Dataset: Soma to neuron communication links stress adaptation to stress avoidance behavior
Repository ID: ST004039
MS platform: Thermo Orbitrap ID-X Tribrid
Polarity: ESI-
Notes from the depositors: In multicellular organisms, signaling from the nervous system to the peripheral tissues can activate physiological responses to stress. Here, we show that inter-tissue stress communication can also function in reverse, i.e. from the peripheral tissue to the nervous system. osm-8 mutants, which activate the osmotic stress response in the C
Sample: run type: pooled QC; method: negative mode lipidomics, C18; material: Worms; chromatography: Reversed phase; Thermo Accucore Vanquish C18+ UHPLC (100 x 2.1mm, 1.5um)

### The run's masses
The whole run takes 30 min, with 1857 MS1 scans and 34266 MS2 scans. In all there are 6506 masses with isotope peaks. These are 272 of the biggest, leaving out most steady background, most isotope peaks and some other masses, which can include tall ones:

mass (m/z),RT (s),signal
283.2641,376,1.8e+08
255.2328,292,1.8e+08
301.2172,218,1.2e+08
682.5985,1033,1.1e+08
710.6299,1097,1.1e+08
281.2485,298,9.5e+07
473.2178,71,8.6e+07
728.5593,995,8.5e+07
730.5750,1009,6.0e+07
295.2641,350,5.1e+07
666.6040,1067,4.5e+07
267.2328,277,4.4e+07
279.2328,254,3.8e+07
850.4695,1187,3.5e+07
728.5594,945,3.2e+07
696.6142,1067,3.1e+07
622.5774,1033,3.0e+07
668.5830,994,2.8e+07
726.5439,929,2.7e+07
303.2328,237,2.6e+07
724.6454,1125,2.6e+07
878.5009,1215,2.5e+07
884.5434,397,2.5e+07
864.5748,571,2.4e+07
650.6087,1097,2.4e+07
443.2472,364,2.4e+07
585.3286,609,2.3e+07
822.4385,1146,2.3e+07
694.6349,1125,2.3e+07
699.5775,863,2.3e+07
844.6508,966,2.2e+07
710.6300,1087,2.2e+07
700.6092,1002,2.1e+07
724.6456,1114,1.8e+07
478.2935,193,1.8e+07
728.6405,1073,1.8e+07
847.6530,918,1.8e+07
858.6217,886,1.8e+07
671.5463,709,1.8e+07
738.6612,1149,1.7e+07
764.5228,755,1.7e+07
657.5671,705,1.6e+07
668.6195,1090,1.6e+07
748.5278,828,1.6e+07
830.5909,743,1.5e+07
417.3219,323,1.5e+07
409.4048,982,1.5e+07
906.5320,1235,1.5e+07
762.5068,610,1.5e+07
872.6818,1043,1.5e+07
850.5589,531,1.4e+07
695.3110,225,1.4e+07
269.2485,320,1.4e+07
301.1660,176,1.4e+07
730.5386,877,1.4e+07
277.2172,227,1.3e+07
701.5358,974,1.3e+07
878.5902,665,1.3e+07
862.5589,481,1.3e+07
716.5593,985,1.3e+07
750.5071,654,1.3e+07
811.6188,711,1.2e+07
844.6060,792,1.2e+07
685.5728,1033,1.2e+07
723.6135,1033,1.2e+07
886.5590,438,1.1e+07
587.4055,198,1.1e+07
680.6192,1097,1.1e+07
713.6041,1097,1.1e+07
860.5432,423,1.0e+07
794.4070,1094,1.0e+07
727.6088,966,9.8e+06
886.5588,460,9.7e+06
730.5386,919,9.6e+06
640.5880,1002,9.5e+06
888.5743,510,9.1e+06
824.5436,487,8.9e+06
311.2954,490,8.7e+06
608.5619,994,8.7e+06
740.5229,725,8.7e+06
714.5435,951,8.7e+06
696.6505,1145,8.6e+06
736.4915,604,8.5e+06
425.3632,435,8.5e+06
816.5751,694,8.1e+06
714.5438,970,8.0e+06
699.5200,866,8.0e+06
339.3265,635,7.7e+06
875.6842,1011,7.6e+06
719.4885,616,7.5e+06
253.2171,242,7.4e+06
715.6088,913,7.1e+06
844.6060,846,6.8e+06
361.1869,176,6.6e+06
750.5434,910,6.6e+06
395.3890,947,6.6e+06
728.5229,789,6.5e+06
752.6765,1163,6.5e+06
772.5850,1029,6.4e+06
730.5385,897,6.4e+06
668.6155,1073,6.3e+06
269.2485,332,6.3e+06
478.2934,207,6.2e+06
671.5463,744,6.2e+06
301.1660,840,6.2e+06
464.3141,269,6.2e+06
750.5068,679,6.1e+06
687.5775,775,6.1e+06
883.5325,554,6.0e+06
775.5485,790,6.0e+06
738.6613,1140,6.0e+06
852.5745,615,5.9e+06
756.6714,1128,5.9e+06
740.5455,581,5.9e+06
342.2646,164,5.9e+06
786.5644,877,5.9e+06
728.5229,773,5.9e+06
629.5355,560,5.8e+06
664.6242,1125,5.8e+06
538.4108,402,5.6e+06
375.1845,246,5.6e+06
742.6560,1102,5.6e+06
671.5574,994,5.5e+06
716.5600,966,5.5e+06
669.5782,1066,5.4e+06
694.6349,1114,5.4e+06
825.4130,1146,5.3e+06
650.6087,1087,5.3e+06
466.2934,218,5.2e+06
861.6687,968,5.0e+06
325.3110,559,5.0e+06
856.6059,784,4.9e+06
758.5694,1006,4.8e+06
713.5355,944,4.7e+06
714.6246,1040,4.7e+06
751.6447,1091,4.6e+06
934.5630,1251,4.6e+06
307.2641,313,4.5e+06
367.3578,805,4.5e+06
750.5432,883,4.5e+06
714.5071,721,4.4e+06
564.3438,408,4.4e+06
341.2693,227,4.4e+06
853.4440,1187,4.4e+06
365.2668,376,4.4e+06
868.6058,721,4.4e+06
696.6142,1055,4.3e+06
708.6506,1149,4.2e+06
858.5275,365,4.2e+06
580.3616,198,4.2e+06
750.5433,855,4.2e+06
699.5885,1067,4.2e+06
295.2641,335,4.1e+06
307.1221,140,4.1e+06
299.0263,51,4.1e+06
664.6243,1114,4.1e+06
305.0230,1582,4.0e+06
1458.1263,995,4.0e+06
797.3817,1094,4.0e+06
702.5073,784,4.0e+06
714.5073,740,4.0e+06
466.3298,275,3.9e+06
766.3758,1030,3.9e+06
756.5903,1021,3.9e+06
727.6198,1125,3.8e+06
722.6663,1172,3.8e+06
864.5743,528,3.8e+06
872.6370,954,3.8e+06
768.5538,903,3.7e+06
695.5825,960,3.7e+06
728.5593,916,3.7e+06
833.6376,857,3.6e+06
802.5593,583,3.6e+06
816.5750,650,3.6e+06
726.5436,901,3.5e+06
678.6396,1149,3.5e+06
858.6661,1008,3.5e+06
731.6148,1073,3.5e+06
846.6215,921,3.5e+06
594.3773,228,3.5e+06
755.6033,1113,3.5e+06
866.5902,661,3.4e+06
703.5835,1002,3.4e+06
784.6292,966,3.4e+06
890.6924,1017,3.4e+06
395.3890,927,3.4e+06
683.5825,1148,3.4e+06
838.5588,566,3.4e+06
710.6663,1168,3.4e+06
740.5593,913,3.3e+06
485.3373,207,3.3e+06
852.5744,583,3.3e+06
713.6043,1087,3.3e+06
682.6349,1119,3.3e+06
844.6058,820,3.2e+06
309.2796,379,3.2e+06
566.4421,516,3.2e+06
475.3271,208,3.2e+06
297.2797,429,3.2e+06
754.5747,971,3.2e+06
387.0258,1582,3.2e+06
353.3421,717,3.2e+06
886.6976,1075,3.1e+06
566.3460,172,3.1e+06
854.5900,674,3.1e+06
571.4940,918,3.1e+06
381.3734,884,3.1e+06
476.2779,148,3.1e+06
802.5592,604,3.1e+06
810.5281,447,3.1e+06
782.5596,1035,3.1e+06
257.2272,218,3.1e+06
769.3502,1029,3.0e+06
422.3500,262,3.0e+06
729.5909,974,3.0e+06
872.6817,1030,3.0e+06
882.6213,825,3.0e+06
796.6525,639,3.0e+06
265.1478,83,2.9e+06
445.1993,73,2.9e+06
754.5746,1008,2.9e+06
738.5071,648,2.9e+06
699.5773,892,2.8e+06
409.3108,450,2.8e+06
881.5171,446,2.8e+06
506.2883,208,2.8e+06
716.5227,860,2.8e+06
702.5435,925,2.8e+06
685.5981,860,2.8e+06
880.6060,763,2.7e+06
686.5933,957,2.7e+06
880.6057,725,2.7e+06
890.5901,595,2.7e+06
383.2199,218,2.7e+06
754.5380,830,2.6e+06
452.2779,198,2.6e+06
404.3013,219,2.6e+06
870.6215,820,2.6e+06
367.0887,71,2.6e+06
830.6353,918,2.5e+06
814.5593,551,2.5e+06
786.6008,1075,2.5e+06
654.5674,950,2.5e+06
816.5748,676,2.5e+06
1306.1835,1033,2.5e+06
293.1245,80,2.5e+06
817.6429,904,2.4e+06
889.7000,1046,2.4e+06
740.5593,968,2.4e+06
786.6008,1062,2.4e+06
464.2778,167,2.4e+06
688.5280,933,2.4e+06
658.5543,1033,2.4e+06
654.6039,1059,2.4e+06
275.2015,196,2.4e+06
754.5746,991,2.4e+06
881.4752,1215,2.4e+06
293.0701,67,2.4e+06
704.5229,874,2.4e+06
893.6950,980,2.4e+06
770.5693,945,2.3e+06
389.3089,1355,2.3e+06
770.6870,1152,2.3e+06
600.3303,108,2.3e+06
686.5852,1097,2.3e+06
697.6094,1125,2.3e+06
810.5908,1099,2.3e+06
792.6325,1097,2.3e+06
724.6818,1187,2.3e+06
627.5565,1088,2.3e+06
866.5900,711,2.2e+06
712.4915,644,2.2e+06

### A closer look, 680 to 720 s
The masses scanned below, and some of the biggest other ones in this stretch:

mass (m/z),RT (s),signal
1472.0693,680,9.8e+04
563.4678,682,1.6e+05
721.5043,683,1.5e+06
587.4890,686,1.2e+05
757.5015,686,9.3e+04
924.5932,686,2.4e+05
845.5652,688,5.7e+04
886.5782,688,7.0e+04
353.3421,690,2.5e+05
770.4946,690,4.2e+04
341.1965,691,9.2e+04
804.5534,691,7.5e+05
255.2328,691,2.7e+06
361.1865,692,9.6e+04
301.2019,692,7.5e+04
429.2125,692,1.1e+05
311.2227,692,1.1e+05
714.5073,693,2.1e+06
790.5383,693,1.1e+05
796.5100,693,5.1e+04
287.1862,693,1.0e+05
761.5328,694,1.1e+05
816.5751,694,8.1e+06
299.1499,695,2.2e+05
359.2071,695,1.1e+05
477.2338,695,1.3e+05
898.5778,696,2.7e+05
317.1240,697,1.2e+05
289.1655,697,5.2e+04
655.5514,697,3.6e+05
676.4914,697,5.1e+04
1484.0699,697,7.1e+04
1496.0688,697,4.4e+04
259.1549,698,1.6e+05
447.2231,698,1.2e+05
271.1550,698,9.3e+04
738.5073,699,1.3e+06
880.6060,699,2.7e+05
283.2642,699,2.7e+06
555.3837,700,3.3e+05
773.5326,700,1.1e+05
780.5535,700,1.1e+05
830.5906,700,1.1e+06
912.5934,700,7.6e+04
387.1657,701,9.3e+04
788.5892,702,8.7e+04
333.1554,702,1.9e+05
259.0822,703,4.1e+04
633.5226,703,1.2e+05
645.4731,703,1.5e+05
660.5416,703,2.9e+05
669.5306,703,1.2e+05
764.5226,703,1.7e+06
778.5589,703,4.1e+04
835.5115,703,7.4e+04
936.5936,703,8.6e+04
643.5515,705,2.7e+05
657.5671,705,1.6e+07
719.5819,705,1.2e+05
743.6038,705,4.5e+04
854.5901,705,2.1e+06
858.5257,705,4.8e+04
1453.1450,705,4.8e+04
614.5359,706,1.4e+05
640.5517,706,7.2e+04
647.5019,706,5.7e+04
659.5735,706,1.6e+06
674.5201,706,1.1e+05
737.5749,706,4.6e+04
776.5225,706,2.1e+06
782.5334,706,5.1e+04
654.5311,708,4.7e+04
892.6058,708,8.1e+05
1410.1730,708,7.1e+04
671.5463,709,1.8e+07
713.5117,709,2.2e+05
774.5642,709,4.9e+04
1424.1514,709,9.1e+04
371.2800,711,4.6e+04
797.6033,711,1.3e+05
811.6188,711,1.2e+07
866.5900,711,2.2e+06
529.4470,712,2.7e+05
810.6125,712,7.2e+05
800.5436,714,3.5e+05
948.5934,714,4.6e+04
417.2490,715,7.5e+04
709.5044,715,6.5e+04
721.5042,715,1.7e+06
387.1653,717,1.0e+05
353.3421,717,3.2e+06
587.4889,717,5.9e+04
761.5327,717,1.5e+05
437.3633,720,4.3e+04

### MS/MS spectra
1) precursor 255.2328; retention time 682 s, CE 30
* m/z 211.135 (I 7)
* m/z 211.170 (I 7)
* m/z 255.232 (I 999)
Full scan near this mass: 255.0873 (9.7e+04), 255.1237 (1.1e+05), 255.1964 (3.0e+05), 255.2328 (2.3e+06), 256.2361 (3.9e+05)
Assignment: The ion is C16H31O2-. May be an in-source fragment. Confidence 0.97.
Peaks: 211.170 C13H23O2-; 255.232 precursor

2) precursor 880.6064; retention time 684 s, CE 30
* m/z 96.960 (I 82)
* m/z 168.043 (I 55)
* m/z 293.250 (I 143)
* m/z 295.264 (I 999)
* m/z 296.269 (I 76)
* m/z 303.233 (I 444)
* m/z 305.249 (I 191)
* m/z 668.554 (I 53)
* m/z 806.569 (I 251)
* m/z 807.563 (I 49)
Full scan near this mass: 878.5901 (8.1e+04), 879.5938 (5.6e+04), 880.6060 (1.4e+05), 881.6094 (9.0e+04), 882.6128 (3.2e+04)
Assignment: PC 19:1_20:4, C47H84NO8P, [M+CH3COO]-; phosphatidylcholine by its class-specific fragments.
Peaks: 168.043 C4H11NO4P-; 295.264 C19H35O2-; 303.233 C20H31O2-; 305.249 C20H33O2-; 806.569 C46H81NO8P-

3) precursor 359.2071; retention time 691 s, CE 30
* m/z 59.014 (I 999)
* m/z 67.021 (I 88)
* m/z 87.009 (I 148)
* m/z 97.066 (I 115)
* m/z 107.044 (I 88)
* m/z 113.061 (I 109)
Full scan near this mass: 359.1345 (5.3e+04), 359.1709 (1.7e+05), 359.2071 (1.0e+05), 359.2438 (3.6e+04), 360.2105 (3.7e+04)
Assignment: The ion is C18H31O7-. Confidence 0.98.
Peaks: 59.014 C2H3O2-; 87.009 C3H3O3-; 97.066 C6H9O-; 113.061 C6H9O2-

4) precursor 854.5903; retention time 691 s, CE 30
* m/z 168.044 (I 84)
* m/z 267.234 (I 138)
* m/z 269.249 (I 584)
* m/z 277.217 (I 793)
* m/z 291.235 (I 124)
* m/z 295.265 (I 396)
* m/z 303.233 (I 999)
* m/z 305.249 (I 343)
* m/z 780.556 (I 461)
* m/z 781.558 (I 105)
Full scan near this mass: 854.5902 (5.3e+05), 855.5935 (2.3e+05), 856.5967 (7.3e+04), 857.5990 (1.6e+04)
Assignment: Lipid: PC 37:4 (C45H82NO8P, [M+CH3COO]-).
Peaks: 168.044 C4H11NO4P-; 267.234 C17H31O2-; 269.249 C17H33O2-; 277.217 C18H29O2-; 295.265 C19H35O2-; 303.233 C20H31O2-; 305.249 C20H33O2-; 780.556 C44H79NO8P-

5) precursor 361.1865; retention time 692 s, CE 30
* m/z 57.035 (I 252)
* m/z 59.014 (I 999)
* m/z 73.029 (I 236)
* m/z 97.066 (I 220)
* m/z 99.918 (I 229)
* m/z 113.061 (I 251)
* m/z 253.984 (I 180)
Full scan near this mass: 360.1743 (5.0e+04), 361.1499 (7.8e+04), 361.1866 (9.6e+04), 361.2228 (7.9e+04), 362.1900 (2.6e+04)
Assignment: The ion is C17H29O8-. Confidence 1.00.
Peaks: 57.035 C3H5O-; 59.014 C2H3O2-; 73.029 C3H5O2-; 97.066 C6H9O-; 113.061 C6H9O2-

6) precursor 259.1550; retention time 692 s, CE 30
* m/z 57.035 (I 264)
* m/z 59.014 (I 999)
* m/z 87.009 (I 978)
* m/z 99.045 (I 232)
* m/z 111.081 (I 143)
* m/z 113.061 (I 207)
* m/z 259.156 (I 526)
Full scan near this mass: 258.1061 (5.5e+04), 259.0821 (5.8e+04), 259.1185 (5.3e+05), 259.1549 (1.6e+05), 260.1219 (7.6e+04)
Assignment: The ion is C13H23O5-. Confidence 1.00.
Peaks: 57.035 C3H5O-; 59.014 C2H3O2-; 87.009 C3H3O3-; 99.045 C5H7O2-; 111.081 C7H11O-; 113.061 C6H9O2-; 259.156 precursor

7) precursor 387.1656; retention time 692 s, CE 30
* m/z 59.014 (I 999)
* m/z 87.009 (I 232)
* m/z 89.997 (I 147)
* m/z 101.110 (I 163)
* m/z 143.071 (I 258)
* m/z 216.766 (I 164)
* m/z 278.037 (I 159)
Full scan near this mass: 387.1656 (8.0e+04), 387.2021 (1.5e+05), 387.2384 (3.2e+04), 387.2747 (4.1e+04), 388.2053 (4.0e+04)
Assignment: The ion is C18H27O9-. Confidence 0.99.
Peaks: 59.014 C2H3O2-; 87.009 C3H3O3-; 143.071 C7H11O3-

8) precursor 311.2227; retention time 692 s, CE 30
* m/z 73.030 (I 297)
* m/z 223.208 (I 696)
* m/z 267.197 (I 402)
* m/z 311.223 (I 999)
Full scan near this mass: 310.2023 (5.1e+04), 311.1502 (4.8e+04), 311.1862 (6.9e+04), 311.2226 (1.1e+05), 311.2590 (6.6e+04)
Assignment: The ion is C18H31O4-. Confidence 0.90.
Peaks: 73.030 C3H5O2-; 223.208 C15H27O-; 267.197 C16H27O3-; 311.223 precursor

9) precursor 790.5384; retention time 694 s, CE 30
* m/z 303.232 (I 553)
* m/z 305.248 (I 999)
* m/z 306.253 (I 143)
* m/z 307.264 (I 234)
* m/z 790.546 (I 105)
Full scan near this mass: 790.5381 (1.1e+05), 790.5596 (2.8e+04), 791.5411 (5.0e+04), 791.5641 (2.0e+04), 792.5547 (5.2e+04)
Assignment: Ion C45H77NO8P-, likely [M-H]- of C45H78NO8P; structure open. Confidence 0.99. Class: Glycerophospholipids.
Peaks: 305.248 C20H33O2-; 307.264 C20H35O2-; 790.546 precursor

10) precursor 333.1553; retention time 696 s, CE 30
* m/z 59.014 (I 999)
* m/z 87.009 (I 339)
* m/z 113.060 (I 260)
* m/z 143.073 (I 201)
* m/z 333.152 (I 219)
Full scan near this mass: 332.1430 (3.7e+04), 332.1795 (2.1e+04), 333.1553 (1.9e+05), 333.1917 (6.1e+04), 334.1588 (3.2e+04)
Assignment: Ion formula probably C15H25O8-. Confidence 0.62.
Peaks: 59.014 C2H3O2-; 87.009 C3H3O3-; 113.060 C6H9O2-; 333.152 precursor

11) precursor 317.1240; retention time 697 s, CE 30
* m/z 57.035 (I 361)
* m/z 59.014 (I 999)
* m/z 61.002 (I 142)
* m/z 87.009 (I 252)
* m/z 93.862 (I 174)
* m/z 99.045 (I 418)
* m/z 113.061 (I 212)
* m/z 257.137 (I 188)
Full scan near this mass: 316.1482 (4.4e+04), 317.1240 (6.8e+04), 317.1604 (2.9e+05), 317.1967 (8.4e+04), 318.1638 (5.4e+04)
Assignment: Ion formula probably C14H21O8-. Confidence 0.57. The spectrum may be mixed.
Peaks: 57.035 C3H5O-; 59.014 C2H3O2-; 87.009 C3H3O3-; 99.045 C5H7O2-; 113.061 C6H9O2-

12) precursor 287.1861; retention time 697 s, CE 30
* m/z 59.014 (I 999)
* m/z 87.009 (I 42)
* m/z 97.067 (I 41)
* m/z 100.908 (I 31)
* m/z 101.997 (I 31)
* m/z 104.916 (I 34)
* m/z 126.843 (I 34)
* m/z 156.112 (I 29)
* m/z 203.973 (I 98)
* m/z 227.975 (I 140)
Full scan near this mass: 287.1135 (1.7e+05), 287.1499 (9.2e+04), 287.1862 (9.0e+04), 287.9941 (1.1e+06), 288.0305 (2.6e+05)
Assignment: Ion formula probably C15H27O5-. Another ion of the same compound would help confirm this. Confidence 0.66. The spectrum may be mixed.
Peaks: 59.014 C2H3O2-; 87.009 C3H3O3-; 97.067 C6H9O-

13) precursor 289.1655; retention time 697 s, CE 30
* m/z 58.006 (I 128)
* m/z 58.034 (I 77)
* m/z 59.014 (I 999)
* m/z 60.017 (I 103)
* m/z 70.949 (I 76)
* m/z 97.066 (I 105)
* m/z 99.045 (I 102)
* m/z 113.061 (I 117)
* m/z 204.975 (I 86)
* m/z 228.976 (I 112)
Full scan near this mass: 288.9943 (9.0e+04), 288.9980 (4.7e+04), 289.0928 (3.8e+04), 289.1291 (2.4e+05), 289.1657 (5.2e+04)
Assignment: The ion is C14H25O6-. Confidence 0.91.
Peaks: 59.014 C2H3O2-; 97.066 C6H9O-; 99.045 C5H7O2-; 113.061 C6H9O2-

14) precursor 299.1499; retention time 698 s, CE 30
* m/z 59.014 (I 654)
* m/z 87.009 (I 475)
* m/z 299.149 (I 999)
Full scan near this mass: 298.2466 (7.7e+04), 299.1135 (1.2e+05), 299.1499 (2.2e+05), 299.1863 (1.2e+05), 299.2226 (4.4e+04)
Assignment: Ion formula probably C15H23O6-. Confidence 0.81. The spectrum may be mixed.
Peaks: 59.014 C2H3O2-; 87.009 C3H3O3-; 299.149 precursor

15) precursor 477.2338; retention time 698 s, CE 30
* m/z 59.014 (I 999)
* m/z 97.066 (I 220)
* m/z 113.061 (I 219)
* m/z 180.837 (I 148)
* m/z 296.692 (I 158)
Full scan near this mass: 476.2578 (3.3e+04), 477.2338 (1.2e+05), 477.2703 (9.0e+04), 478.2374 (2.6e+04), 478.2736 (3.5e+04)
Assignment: Ion formula probably C22H37O11-. Confidence 0.64. The spectrum may be mixed.
Peaks: 59.014 C2H3O2-; 97.066 C6H9O-; 113.061 C6H9O2-

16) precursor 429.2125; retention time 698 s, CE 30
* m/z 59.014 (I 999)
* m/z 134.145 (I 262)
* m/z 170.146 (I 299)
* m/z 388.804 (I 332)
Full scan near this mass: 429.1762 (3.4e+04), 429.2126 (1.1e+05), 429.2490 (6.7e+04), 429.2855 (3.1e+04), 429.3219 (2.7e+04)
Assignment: The ion is C21H33O9-. This scan alone may not settle the call. Confidence 0.97. The spectrum may be mixed.
Peaks: 59.014 C2H3O2-

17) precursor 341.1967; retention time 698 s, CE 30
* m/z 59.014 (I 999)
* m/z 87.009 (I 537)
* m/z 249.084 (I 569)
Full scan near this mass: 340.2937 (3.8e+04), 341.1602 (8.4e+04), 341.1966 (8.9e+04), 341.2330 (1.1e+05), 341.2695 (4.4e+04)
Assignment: Ion formula probably C18H29O6-. Confidence 0.72. The spectrum may be mixed.
Peaks: 59.014 C2H3O2-; 87.009 C3H3O3-

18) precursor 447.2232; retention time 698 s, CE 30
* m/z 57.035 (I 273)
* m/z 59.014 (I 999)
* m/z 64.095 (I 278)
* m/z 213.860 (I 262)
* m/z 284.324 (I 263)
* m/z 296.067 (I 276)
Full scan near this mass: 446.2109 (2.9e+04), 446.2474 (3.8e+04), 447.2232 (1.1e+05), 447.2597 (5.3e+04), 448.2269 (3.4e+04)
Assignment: Ion formula probably C21H35O10-. Confidence 0.58. The spectrum may be mixed.
Peaks: 57.035 C3H5O-; 59.014 C2H3O2-

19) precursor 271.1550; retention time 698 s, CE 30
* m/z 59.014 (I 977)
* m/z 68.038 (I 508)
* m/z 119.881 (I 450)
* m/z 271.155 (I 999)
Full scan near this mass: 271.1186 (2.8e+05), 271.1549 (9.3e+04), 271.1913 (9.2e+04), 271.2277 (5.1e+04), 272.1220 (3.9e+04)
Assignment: The ion is C14H23O5-. This scan alone may not settle the call. Confidence 0.97. The spectrum may be mixed.
Peaks: 59.014 C2H3O2-; 271.155 precursor

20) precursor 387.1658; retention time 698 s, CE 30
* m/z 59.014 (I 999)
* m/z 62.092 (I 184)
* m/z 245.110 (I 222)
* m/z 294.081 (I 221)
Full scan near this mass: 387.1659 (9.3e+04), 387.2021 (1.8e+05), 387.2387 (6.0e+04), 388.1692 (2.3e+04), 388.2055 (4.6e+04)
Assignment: Ion formula probably C18H27O9-. Confidence 0.59. The spectrum may be mixed.
Peaks: 59.014 C2H3O2-

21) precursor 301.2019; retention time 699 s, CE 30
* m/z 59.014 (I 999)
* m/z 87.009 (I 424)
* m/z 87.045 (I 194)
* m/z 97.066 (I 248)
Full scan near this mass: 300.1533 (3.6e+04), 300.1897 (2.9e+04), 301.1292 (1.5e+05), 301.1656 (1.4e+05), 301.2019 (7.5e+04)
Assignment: Ion formula probably C16H29O5-. Confidence 0.53. The spectrum may be mixed.
Peaks: 59.014 C2H3O2-; 87.009 C3H3O3-; 87.045 C4H7O2-; 97.066 C6H9O-

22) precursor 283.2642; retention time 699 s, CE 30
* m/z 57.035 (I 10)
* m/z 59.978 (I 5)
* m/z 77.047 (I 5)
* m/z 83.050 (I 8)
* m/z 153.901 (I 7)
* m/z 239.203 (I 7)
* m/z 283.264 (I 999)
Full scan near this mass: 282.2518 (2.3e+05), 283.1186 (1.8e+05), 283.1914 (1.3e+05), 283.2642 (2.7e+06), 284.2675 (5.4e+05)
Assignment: The ion is C18H35O2-. This scan alone may not settle the call.

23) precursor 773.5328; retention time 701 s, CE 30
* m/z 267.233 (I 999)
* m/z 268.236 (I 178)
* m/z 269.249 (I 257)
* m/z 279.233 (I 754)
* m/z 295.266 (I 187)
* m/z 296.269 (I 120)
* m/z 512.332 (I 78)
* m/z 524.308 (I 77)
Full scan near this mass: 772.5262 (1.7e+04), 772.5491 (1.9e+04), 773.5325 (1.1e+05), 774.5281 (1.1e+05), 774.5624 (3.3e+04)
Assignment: Ion C42H78O10P-, likely [M-H]- of C42H79O10P; structure open. Confidence 0.91.
Peaks: 267.233 C17H31O2-; 269.249 C17H33O2-; 279.233 C18H31O2-

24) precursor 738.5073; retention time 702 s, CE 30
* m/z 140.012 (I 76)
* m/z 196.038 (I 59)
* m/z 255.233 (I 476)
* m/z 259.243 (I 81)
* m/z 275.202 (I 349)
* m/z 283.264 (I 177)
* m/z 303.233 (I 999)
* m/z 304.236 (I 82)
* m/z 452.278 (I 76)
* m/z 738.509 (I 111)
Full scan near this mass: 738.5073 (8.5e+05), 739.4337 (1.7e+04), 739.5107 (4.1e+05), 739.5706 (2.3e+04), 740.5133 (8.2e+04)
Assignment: PE 36:4, C41H74NO8P, [M-H]-; phosphatidylethanolamine by its class-specific fragments. Sum composition; the individual chains are not resolved.
Peaks: 140.012 C2H7NO4P-; 196.038 C5H11NO5P-; 255.233 C16H31O2-; 259.243 C19H31-; 275.202 C18H27O2-; 283.264 C18H35O2-; 303.233 C20H31O2-; 452.278 C21H43NO7P-; 738.509 precursor

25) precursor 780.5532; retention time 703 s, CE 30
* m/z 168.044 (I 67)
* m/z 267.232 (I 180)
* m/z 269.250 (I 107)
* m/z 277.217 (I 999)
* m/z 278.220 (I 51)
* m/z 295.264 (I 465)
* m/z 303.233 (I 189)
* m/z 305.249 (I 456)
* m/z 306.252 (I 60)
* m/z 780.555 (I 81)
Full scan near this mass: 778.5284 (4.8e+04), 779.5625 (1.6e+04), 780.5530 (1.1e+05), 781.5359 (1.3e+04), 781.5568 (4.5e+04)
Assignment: Ion C44H79NO8P-, likely [M-H]- of C44H80NO8P; structure open. Confidence 0.98. Class: Glycerophospholipids.
Peaks: 168.044 C4H11NO4P-; 267.232 C17H31O2-; 277.217 C18H29O2-; 295.264 C19H35O2-; 303.233 C20H31O2-; 305.249 C20H33O2-; 780.555 precursor

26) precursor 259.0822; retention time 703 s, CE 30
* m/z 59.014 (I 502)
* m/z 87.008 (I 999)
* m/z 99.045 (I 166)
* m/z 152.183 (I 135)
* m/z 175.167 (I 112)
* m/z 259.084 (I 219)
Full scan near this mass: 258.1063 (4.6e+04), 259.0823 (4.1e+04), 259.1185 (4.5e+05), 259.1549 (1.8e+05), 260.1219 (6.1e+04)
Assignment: Ion C11H15O7-, likely [M-H]- of C11H16O7; structure open. Confidence 0.77. The spectrum may be mixed.
Peaks: 59.014 C2H3O2-; 87.008 C3H3O3-; 99.045 C5H7O2-; 259.084 precursor
Structure candidates for C11H16O7 [M-H]-, most likely first: CC(=O)OC1C(C)OC(O)(C(C)=O)C1(O)C(C)=O, p=0.18; CC(=O)C1(O)OC(C)C(O)(C(C)=O)C1(O)C(C)=O, p=0.15; CCCCC(=O)OCC(O)C1OC(=O)C(O)=C1O, p=0.09; none of these, p=0.58

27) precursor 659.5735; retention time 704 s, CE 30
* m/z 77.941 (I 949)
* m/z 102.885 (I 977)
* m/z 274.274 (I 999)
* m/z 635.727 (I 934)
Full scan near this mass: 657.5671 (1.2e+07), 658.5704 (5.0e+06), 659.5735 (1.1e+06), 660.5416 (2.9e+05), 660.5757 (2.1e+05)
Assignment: Reads as inorganic or metal-containing ion. Confidence 0.65.

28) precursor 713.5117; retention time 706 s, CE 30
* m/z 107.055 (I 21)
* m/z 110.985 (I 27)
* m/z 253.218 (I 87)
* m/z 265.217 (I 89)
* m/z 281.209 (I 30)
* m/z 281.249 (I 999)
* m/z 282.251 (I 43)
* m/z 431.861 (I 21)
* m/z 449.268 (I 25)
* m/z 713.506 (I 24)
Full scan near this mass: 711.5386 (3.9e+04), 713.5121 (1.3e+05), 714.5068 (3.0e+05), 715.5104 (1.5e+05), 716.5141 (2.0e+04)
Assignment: Ion C40H74O8P-, likely [M-H]- of C40H75O8P; structure open. Confidence 0.96. Class: Glycerophospholipids.
Peaks: 265.217 C17H29O2-; 281.249 C18H33O2-; 713.506 precursor
Structure candidates for C40H75O8P [M-H]-, most likely first: CCCCCCCCC=CCCCCCCCC(=O)OCC(COP(=O)(O)OC)OC(=O)CCCCCCCC=CCCCCCCCC, p=0.14; CCCCCCCC=CCCCCCCCC(=O)OC(COC(=O)CCCCCCCC=CCCCCCCCC)COP(=O)(O)OCC (in silico), p=0.03; none of these, p=0.83

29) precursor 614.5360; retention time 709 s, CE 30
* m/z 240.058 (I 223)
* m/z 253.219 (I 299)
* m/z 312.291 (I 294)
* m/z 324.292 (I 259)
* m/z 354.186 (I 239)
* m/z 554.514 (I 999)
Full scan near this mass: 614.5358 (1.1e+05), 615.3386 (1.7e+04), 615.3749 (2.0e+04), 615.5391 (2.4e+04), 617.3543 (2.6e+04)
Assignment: [M+CH3COO]- of Cer 34:0;O3, C34H69NO4. Confidence 0.96.
Peaks: 312.291 C19H38NO2-; 554.514 C34H68NO4-

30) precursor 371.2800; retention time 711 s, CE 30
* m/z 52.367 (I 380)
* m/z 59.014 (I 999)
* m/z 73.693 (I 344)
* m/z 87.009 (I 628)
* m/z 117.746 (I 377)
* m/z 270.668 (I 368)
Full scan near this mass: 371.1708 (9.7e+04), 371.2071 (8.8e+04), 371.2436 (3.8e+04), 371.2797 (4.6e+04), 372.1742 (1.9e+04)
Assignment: The ion is C21H39O5-. Confidence 0.91. The spectrum may be mixed.
Peaks: 59.014 C2H3O2-; 87.009 C3H3O3-

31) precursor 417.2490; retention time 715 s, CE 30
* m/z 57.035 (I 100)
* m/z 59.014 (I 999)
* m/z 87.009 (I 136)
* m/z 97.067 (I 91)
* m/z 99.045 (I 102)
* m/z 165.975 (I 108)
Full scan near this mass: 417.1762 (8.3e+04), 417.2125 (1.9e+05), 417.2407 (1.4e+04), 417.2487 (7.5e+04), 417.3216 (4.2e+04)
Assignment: The ion is C21H37O8-. Confidence 0.98.
Peaks: 57.035 C3H5O-; 59.014 C2H3O2-; 87.009 C3H3O3-; 97.067 C6H9O-; 99.045 C5H7O2-

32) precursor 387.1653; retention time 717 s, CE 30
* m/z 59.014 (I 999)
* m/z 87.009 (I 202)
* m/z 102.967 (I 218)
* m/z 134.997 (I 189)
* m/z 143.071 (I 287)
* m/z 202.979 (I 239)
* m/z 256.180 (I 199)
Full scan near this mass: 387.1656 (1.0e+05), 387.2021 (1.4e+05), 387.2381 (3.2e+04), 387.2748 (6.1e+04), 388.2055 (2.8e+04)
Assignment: The ion is C18H27O9-. Confidence 0.99.
Peaks: 59.014 C2H3O2-; 87.009 C3H3O3-; 143.071 C7H11O3-

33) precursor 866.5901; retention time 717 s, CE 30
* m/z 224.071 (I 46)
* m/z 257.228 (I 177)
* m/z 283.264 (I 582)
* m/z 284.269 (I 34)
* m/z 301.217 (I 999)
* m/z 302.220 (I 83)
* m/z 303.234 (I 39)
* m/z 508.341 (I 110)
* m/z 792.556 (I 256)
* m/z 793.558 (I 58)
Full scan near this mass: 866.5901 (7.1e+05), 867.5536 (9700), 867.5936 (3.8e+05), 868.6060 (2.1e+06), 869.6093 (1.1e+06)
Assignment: PC 18:0_20:5, C46H82NO8P, [M+CH3COO]-; phosphatidylcholine by its class-specific fragments.
Peaks: 257.228 C19H29-; 283.264 C18H35O2-; 301.217 C20H29O2-; 508.341 C25H51NO7P-; 792.556 C45H79NO8P-

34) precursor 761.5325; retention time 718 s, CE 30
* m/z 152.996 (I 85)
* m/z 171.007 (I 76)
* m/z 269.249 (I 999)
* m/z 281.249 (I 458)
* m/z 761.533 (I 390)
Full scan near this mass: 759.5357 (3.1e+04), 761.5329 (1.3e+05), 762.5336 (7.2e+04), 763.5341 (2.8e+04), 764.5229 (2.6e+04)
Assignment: Ion C41H78O10P-, likely [M-H]- of C41H79O10P; structure open. Confidence 0.98. Class: Glycerophospholipids.
Peaks: 152.996 C3H6O5P-; 171.007 C3H8O6P-; 269.249 C17H33O2-; 281.249 C18H33O2-; 761.533 precursor

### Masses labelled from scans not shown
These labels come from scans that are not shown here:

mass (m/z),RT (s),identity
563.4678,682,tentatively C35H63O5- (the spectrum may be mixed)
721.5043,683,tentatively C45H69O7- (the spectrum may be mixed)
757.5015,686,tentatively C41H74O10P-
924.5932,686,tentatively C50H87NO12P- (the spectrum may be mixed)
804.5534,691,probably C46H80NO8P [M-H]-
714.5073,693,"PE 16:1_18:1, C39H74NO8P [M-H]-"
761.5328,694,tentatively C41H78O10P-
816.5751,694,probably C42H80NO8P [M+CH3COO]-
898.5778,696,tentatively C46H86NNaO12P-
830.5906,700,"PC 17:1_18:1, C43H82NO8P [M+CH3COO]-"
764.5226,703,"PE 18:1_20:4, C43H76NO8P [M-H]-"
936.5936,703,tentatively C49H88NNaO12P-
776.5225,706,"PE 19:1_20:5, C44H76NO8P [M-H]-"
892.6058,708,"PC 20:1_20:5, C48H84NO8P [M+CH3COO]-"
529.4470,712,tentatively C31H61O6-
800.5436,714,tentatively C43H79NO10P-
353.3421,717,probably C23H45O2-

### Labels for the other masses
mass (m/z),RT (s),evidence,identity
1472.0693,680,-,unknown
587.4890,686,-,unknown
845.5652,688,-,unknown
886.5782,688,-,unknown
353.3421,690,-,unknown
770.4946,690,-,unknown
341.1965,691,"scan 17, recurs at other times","tentatively C18H29O6- (the spectrum may be mixed) (perhaps background, or a peak's tail)"
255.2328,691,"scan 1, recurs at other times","C16H31O2- (perhaps background, or a peak's tail)"
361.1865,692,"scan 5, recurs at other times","C17H29O8- (perhaps background, or a peak's tail)"
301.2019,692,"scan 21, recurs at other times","tentatively C16H29O5- (the spectrum may be mixed) (perhaps background, or a peak's tail)"
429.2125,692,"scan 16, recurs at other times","probably C21H33O9- (the spectrum may be mixed) (perhaps background, or a peak's tail)"
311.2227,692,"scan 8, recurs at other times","C18H31O4- (perhaps background, or a peak's tail)"
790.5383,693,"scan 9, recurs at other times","probably C45H78NO8P [M-H]- (perhaps background, or a peak's tail)"
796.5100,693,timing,probably [M-H+CH3COONa]- of the molecule that gives 714.5073 (PE 16:1_18:1)
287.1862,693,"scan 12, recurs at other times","tentatively C15H27O5- (the spectrum may be mixed) (perhaps background, or a peak's tail)"
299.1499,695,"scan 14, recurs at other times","tentatively C15H23O6- (the spectrum may be mixed) (perhaps background, or a peak's tail)"
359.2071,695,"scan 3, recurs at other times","C18H31O7- (perhaps background, or a peak's tail)"
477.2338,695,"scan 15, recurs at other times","tentatively C22H37O11- (the spectrum may be mixed) (perhaps background, or a peak's tail)"
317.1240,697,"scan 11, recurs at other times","tentatively C14H21O8- (the spectrum may be mixed) (perhaps background, or a peak's tail)"
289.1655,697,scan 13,C14H25O6-
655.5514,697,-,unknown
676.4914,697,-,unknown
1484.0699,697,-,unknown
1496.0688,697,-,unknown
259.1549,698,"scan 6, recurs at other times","C13H23O5- (perhaps background, or a peak's tail)"
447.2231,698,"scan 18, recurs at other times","tentatively C21H35O10- (the spectrum may be mixed) (perhaps background, or a peak's tail)"
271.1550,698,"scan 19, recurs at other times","probably C14H23O5- (the spectrum may be mixed) (perhaps background, or a peak's tail)"
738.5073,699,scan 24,"PE 36:4, C41H74NO8P [M-H]-"
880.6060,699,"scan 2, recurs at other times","PC 19:1_20:4, C47H84NO8P [M+CH3COO]- (perhaps background, or a peak's tail)"
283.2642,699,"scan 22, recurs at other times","probably C18H35O2- (perhaps background, or a peak's tail)"
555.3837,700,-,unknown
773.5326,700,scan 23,probably C42H79O10P [M-H]-
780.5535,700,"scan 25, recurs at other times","probably C44H80NO8P [M-H]- (perhaps background, or a peak's tail)"
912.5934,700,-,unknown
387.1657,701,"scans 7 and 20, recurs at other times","C18H27O9- (perhaps background, or a peak's tail)"
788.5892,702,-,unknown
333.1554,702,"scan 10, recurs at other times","tentatively C15H25O8- (perhaps background, or a peak's tail)"
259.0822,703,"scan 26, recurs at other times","probably C11H16O7 [M-H]- (the spectrum may be mixed) (perhaps background, or a peak's tail)"
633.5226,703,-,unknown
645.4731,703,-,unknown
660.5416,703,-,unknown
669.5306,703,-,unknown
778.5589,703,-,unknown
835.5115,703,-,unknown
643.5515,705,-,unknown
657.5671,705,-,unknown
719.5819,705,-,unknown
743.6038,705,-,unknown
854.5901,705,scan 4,"PC 37:4, C45H82NO8P [M+CH3COO]-"
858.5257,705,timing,probably [M-H+CH3COONa]- of the molecule that gives 776.5225 (PE 19:1_20:5)
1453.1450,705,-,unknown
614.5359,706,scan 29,"Cer 34:0;O3, C34H69NO4 [M+CH3COO]-"
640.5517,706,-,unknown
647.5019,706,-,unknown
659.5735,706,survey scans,probably an isotope peak of 657.5671
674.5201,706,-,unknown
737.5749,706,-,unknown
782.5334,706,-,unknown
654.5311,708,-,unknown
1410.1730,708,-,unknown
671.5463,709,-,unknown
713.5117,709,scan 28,probably C40H75O8P [M-H]-
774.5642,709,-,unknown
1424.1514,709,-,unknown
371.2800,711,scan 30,C21H39O5- (the spectrum may be mixed)
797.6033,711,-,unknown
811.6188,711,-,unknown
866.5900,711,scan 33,"PC 18:0_20:5, C46H82NO8P [M+CH3COO]-"
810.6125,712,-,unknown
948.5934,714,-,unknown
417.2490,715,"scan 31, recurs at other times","C21H37O8- (perhaps background, or a peak's tail)"
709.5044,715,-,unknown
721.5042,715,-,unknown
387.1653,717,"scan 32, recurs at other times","C18H27O9- (perhaps background, or a peak's tail)"
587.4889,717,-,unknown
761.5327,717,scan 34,probably C41H79O10P [M-H]-
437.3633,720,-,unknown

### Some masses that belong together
- At 693 s, 2 masses probably come from one molecule, PE 16:1_18:1 (C39H74NO8P): 714.5073 [M-H]- and 796.5100 [M-H+CH3COONa]-.
- At 706 s, 2 masses probably come from one molecule, PE 19:1_20:5 (C44H76NO8P): 776.5225 [M-H]- and 858.5257 [M-H+CH3COONa]-.